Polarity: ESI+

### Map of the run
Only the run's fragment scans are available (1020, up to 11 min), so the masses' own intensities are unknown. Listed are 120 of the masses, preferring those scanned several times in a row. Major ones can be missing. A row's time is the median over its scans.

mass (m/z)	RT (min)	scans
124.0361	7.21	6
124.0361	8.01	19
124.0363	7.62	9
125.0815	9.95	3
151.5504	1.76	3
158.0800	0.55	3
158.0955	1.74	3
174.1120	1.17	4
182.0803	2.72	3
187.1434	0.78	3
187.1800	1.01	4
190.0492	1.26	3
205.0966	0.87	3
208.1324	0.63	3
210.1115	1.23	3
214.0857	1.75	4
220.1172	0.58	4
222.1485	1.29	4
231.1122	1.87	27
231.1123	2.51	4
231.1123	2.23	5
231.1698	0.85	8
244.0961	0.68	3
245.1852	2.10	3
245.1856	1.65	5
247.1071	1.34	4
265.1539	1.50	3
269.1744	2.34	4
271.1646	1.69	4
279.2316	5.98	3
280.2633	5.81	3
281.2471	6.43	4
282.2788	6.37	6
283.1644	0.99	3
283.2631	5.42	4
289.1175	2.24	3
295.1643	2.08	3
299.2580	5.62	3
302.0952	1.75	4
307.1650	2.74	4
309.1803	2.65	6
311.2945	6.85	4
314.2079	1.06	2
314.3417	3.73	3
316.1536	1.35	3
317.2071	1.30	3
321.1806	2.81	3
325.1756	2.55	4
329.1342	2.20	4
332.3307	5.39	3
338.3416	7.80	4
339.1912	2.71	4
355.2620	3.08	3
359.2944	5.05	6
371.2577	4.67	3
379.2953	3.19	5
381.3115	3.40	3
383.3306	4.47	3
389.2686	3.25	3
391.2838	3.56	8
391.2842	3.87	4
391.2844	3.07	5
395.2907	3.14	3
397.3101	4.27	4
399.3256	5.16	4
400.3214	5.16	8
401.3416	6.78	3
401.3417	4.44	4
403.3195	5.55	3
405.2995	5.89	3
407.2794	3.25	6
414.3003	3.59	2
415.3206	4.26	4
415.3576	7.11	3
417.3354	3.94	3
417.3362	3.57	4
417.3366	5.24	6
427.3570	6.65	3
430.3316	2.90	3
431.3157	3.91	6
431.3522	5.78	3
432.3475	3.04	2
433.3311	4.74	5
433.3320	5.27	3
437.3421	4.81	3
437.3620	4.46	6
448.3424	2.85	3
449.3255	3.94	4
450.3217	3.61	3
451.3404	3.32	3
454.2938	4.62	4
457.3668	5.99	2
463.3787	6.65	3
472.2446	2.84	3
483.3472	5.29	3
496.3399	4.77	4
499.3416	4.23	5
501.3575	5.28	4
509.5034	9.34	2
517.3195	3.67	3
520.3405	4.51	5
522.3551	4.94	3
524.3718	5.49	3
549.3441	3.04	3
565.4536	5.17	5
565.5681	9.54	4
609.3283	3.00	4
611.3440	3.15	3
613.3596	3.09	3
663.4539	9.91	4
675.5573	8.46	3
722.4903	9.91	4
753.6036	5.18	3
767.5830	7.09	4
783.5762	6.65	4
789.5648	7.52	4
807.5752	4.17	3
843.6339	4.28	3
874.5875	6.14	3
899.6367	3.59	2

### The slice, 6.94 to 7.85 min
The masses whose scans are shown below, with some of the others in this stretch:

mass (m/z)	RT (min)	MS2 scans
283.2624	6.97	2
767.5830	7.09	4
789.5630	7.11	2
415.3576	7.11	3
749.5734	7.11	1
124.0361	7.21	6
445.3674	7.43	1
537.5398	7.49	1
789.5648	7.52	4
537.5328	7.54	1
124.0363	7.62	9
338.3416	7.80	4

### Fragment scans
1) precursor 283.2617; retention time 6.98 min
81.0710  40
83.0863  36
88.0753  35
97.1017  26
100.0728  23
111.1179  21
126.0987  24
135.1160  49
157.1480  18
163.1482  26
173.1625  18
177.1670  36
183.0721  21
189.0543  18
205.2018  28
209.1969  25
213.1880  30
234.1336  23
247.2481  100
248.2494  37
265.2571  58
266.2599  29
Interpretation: Tentative composition C18H35O2+. Much of the strong signal is not assigned to this ion.

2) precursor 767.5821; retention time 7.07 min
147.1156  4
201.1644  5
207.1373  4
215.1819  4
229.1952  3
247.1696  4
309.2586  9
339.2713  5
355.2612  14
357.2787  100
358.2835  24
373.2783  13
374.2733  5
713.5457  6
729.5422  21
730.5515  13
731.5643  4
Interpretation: Ion C48H79O7+, likely [M+H]+ of C48H78O7; structure open.
Assigned peaks:
- 247.1696 C16H23O2+
- 355.2612 C24H35O2+
- 357.2787 C24H37O2+
- 713.5457 C48H73O4+ (3 H2O lost)
- 730.5515 C48H74O5+•
Ranked candidates for C48H78O7 [M+H]+:
- CC(CCC(=O)OC1CCC2(C)C(CCC3C2CC(O)C2(C)C(C(C)CCC(=O)O)CCC32)C1)C1CCC2C3CCC4CC(O)CCC4(C)C3CC(O)C12C 0.11
- CC(CCC(=O)OC1CCC2(C)C(C1)CC(O)C1C2CCC2(C)C(C(C)CCC(=O)O)CCC12)C1CCC2C3C(O)CC4CC(O)CCC4(C)C3CCC12C 0.05
- something else 0.84

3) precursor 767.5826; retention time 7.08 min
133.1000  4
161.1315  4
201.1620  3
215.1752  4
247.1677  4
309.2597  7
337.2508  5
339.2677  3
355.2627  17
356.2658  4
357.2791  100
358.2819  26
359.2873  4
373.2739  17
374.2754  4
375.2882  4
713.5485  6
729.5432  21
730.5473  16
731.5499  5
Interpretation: Ion C48H79O7+, likely [M+H]+ of C48H78O7; structure open.
Assigned peaks:
- 337.2508 C24H33O+
- 355.2627 C24H35O2+
- 357.2791 C24H37O2+
- 373.2739 C24H37O3+
- 375.2882 C24H39O3+
- 713.5485 C48H73O4+ (3 H2O lost)
- 730.5473 C48H74O5+•
Ranked candidates for C48H78O7 [M+H]+:
- CC(CCC(=O)OC1CCC2(C)C(CCC3C2CC(O)C2(C)C(C(C)CCC(=O)O)CCC32)C1)C1CCC2C3CCC4CC(O)CCC4(C)C3CC(O)C12C 0.11
- CC(CCC(=O)OC1CCC2(C)C(C1)CC(O)C1C2CCC2(C)C(C(C)CCC(=O)O)CCC12)C1CCC2C3C(O)CC4CC(O)CCC4(C)C3CCC12C 0.05
- something else 0.84

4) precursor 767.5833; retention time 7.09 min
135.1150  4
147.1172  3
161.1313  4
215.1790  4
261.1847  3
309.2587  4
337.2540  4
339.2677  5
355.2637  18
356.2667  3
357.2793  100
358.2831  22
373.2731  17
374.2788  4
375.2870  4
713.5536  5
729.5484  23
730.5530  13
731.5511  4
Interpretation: Ion C48H79O7+, likely [M+H]+ of C48H78O7; structure open. Likely class: Steroids and steroid derivatives.
Assigned peaks:
- 215.1790 C16H23+
- 339.2677 C24H35O+
- 355.2637 C24H35O2+
- 357.2793 C24H37O2+
- 373.2731 C24H37O3+
- 730.5530 C48H74O5+•
Ranked candidates for C48H78O7 [M+H]+:
- CC(CCC(=O)OC1CCC2(C)C(CCC3C2CC(O)C2(C)C(C(C)CCC(=O)O)CCC32)C1)C1CCC2C3CCC4CC(O)CCC4(C)C3CC(O)C12C 0.11
- CC(CCC(=O)OC1CCC2(C)C(C1)CC(O)C1C2CCC2(C)C(C(C)CCC(=O)O)CCC12)C1CCC2C3C(O)CC4CC(O)CCC4(C)C3CCC12C 0.05
- something else 0.84

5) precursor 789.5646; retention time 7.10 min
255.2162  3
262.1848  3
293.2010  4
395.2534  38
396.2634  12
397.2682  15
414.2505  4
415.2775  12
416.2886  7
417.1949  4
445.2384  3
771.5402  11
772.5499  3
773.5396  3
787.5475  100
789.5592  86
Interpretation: Elutes with scan 2, and together they fit one molecule, C48H78O7, as [M+H]+ there and [M+Na]+ here. That would make the ion C48H78NaO7+.

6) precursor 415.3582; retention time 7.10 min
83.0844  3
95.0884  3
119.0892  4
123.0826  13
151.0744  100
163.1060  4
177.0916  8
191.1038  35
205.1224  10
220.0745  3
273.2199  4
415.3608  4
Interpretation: Tentative composition C28H47O2+. This scan alone may not settle the call.
Assigned peaks:
- 151.0744 C9H11O2+
- 205.1224 C13H17O2+
- 273.2199 C19H29O+
Ranked candidates for C28H46O2 [M+H]+:
- CC(C)=CCCC(C)CCCC(C)CCCC1(C)CCc2cc(O)c(C)c(C)c2O1 0.05
- CC(=CCCC(C)CCCC1(C)CCc2c(C)c(O)cc(C)c2O1)CCCC(C)C 0.03
- CC(C)=CCCC(C)CCCC(C)CCCC1(C)CCc2c(C)c(O)cc(C)c2O1 0.03
- something else 0.89

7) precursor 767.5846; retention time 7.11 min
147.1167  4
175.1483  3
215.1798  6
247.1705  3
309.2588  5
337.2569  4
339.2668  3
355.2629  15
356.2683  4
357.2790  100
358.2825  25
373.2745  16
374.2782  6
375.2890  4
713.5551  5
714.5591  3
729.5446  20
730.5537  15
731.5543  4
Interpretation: Ion C48H79O7+, likely [M+H]+ of C48H78O7; structure open. Likely class: Steroids and steroid derivatives.
Assigned peaks:
- 215.1798 C16H23+
- 337.2569 C17H37O6+
- 355.2629 C24H35O2+
- 357.2790 C24H37O2+
- 373.2745 C24H37O3+
- 730.5537 C48H74O5+•
Ranked candidates for C48H78O7 [M+H]+:
- CC(CCC(=O)OC1CCC2(C)C(CCC3C2CC(O)C2(C)C(C(C)CCC(=O)O)CCC32)C1)C1CCC2C3CCC4CC(O)CCC4(C)C3CC(O)C12C 0.11
- CC(CCC(=O)OC1CCC2(C)C(C1)CC(O)C1C2CCC2(C)C(C(C)CCC(=O)O)CCC12)C1CCC2C3C(O)CC4CC(O)CCC4(C)C3CCC12C 0.05
- something else 0.84

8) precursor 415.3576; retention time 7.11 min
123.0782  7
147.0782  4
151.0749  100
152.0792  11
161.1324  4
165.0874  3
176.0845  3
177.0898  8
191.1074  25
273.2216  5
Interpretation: Tentative composition C28H47O2+. This scan alone may not settle the call.
Assigned peaks:
- 151.0749 C9H11O2+
- 177.0898 C11H13O2+
- 273.2216 C19H29O+
Ranked candidates for C28H46O2 [M+H]+:
- CC(C)=CCCC(C)CCCC(C)CCCC1(C)CCc2cc(O)c(C)c(C)c2O1 0.05
- CC(=CCCC(C)CCCC1(C)CCc2c(C)c(O)cc(C)c2O1)CCCC(C)C 0.03
- CC(C)=CCCC(C)CCCC(C)CCCC1(C)CCc2c(C)c(O)cc(C)c2O1 0.03
- something else 0.89

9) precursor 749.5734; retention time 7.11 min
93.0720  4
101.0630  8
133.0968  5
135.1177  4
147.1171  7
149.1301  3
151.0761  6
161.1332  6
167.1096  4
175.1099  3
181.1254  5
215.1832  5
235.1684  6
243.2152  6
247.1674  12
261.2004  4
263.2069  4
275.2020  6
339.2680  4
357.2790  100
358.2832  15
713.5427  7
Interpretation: Composition C48H77O6+; not identified further. This scan alone may not settle the call.
Assigned peaks:
- 147.1171 C11H15+
- 235.1684 C15H23O2+
- 247.1674 C16H23O2+
- 339.2680 C24H35O+
- 357.2790 C24H37O2+

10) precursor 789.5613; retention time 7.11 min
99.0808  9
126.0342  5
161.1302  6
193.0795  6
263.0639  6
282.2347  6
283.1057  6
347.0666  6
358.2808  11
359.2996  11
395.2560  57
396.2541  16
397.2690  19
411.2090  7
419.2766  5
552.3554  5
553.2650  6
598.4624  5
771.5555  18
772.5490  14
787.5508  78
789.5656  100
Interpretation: Appears at about the same time as scan 2, and together they fit one molecule, C48H78O7, as [M+H]+ there and [M+Na]+ here. The ion is then C48H78NaO7+.

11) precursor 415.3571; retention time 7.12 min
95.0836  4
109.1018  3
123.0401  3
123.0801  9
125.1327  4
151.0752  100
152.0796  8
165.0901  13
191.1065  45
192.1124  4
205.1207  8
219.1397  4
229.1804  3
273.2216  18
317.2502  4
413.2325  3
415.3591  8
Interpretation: Tentative composition C28H47O2+. Likely class: Prenol lipids.
Assigned peaks:
- 123.0801 C8H11O+
- 151.0752 C9H11O2+
- 165.0901 C10H13O2+
- 191.1065 C12H15O2+
- 205.1207 C13H17O2+
- 273.2216 C19H29O+
- 415.3591 precursor
Ranked candidates for C28H46O2 [M+H]+:
- CC(C)=CCCC(C)CCCC(C)CCCC1(C)CCc2cc(O)c(C)c(C)c2O1 0.28
- CC(C)=CCCC(C)CCCC(C)CCCC1(C)CCc2c(C)c(O)cc(C)c2O1 0.13
- something else 0.59

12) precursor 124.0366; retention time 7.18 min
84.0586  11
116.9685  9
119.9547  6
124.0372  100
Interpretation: Tentative composition C4H7NNaO2+. This scan alone may not settle the call.

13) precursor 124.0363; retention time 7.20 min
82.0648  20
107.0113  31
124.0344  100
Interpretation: Tentative composition C4H7NNaO2+. This scan alone may not settle the call.

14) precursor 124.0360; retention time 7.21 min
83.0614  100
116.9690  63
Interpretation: Tentative composition C4H7NNaO2+. This scan alone may not settle the call.

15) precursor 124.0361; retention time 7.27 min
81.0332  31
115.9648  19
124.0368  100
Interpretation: Tentative composition C4H7NNaO2+. This scan alone may not settle the call.

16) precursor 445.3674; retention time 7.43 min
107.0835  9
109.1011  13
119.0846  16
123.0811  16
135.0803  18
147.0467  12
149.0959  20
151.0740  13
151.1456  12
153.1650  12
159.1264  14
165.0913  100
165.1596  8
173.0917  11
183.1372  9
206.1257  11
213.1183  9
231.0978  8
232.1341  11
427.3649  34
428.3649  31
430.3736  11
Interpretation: Tentative composition C29H49O3+.
Assigned peaks:
- 109.1011 C8H13+
- 119.0846 C9H11+
- 135.0803 C9H11O+
- 149.0959 C10H13O+
- 151.0740 C9H11O2+
- 165.0913 C10H13O2+
- 183.1372 C11H19O2+
- 428.3649 C29H48O2+•

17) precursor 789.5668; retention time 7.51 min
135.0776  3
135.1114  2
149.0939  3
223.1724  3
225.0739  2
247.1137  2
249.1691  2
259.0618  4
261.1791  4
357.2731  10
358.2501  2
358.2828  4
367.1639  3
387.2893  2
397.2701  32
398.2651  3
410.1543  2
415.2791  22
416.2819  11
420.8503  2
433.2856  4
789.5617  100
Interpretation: Tentative composition C48H78NaO7+. This scan alone may not settle the call.
Assigned peaks:
- 135.0776 C7H12NaO+
- 149.0939 C8H14NaO+
- 225.0739 C11H13O5+
- 247.1137 C9H20NaO6+
- 249.1691 C12H25O5+
- 357.2731 C22H38NaO2+
- 387.2893 C25H39O3+
- 398.2651 C22H38O6+•
- 415.2791 C24H40NaO4+
- 789.5617 precursor

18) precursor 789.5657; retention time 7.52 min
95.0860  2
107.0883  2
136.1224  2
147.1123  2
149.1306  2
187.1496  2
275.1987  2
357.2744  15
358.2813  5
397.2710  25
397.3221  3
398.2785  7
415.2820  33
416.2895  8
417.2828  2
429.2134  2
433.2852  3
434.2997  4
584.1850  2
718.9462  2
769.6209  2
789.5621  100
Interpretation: Tentative composition C48H78NaO7+.
Assigned peaks:
- 95.0860 C7H11+
- 357.2744 C22H38NaO2+
- 789.5621 precursor

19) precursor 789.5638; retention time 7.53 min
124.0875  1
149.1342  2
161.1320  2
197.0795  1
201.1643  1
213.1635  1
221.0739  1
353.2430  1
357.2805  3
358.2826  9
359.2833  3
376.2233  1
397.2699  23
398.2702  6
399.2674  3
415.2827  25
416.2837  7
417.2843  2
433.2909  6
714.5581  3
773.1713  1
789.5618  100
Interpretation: Tentative composition C48H78NaO7+. Likely class: Steroids and steroid derivatives.
Assigned peaks:
- 161.1320 C12H17+
- 197.0795 C10H13O4+
- 213.1635 C16H21+
- 353.2430 C22H34NaO2+
- 397.2699 C24H38NaO3+
- 399.2674 C29H35O+
- 714.5581 C48H74O4+•
- 789.5618 precursor
Ranked candidates for C48H78O7 [M+Na]+:
- CC(CCC(=O)OC1CCC2(C)C(C1)CC(O)C1C2CCC2(C)C(C(C)CCC(=O)O)CCC12)C1CCC2C3C(O)CC4CC(O)CCC4(C)C3CCC12C 0.15
- CC(CCC(=O)OC1CCC2(C)C(CCC3C2CC(O)C2(C)C(C(C)CCC(=O)O)CCC32)C1)C1CCC2C3CCC4CC(O)CCC4(C)C3CC(O)C12C 0.05
- CC(CCC(=O)O)C1CCC2C3C(O)CC4CC(OC(=O)CCC(C)C5CCC6C7CCC8CC(O)CCC8(C)C7CC(O)C56C)CCC4(C)C3CCC12C 0.04
- CC(CCC(=O)OC1CC2C(CCC3CC(O)CCC32C)C2CCC(C(C)CCC(=O)O)C12C)C1CCC2C3CCC4CC(O)CCC4(C)C3CC(O)C12C 0.04
- something else 0.72

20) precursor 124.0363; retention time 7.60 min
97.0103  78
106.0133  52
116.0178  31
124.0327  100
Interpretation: Tentative composition C4H7NNaO2+. This scan alone may not settle the call.

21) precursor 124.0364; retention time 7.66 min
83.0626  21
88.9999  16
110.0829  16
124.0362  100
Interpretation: Tentative composition C4H7NNaO2+. This scan alone may not settle the call.

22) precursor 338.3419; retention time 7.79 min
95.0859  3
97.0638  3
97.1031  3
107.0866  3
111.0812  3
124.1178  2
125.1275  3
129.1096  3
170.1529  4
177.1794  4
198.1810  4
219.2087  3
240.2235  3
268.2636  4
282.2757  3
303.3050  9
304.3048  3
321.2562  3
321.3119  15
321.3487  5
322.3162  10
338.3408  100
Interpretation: Tentative composition C22H44NO+.

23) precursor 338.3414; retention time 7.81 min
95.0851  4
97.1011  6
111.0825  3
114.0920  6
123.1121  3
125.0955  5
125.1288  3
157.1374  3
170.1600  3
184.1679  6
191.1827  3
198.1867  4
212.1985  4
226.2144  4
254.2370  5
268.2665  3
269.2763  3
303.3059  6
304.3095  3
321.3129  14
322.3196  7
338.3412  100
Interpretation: Likely the lipid FA 22:1 amide (C22H43NO, [M+H]+).

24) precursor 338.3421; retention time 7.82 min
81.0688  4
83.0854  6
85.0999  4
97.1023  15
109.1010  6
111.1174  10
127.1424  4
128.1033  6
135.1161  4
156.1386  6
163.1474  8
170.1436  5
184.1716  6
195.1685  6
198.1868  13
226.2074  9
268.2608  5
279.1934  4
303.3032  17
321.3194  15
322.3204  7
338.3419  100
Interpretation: Likely the lipid FA 22:1 amide (C22H43NO, [M+H]+).

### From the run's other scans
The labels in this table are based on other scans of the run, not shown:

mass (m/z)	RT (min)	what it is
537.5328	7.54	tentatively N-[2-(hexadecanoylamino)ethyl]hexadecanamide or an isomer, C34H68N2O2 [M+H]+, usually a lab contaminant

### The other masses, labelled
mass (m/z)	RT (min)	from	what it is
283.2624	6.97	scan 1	tentatively C18H35O2+ (the spectrum may be mixed)
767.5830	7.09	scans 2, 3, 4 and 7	probably C48H78O7 [M+H]+
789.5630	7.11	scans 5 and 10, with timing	probably [M+Na]+ of the molecule that gives 767.5830 (C48H78O7)
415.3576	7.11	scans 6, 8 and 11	tentatively C28H47O2+
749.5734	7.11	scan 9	probably C48H77O6+
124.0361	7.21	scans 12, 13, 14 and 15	tentatively C4H7NNaO2+
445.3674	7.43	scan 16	tentatively C29H49O3+
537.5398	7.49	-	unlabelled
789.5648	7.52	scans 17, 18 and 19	tentatively C48H78NaO7+
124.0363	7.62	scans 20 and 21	tentatively C4H7NNaO2+
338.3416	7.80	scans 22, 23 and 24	likely FA 22:1 amide, C22H43NO [M+H]+, usually a lab contaminant

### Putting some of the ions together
- At 7.09 min, 2 masses probably come from one molecule, C48H78O7: 767.5830 [M+H]+ and 789.5630 [M+Na]+.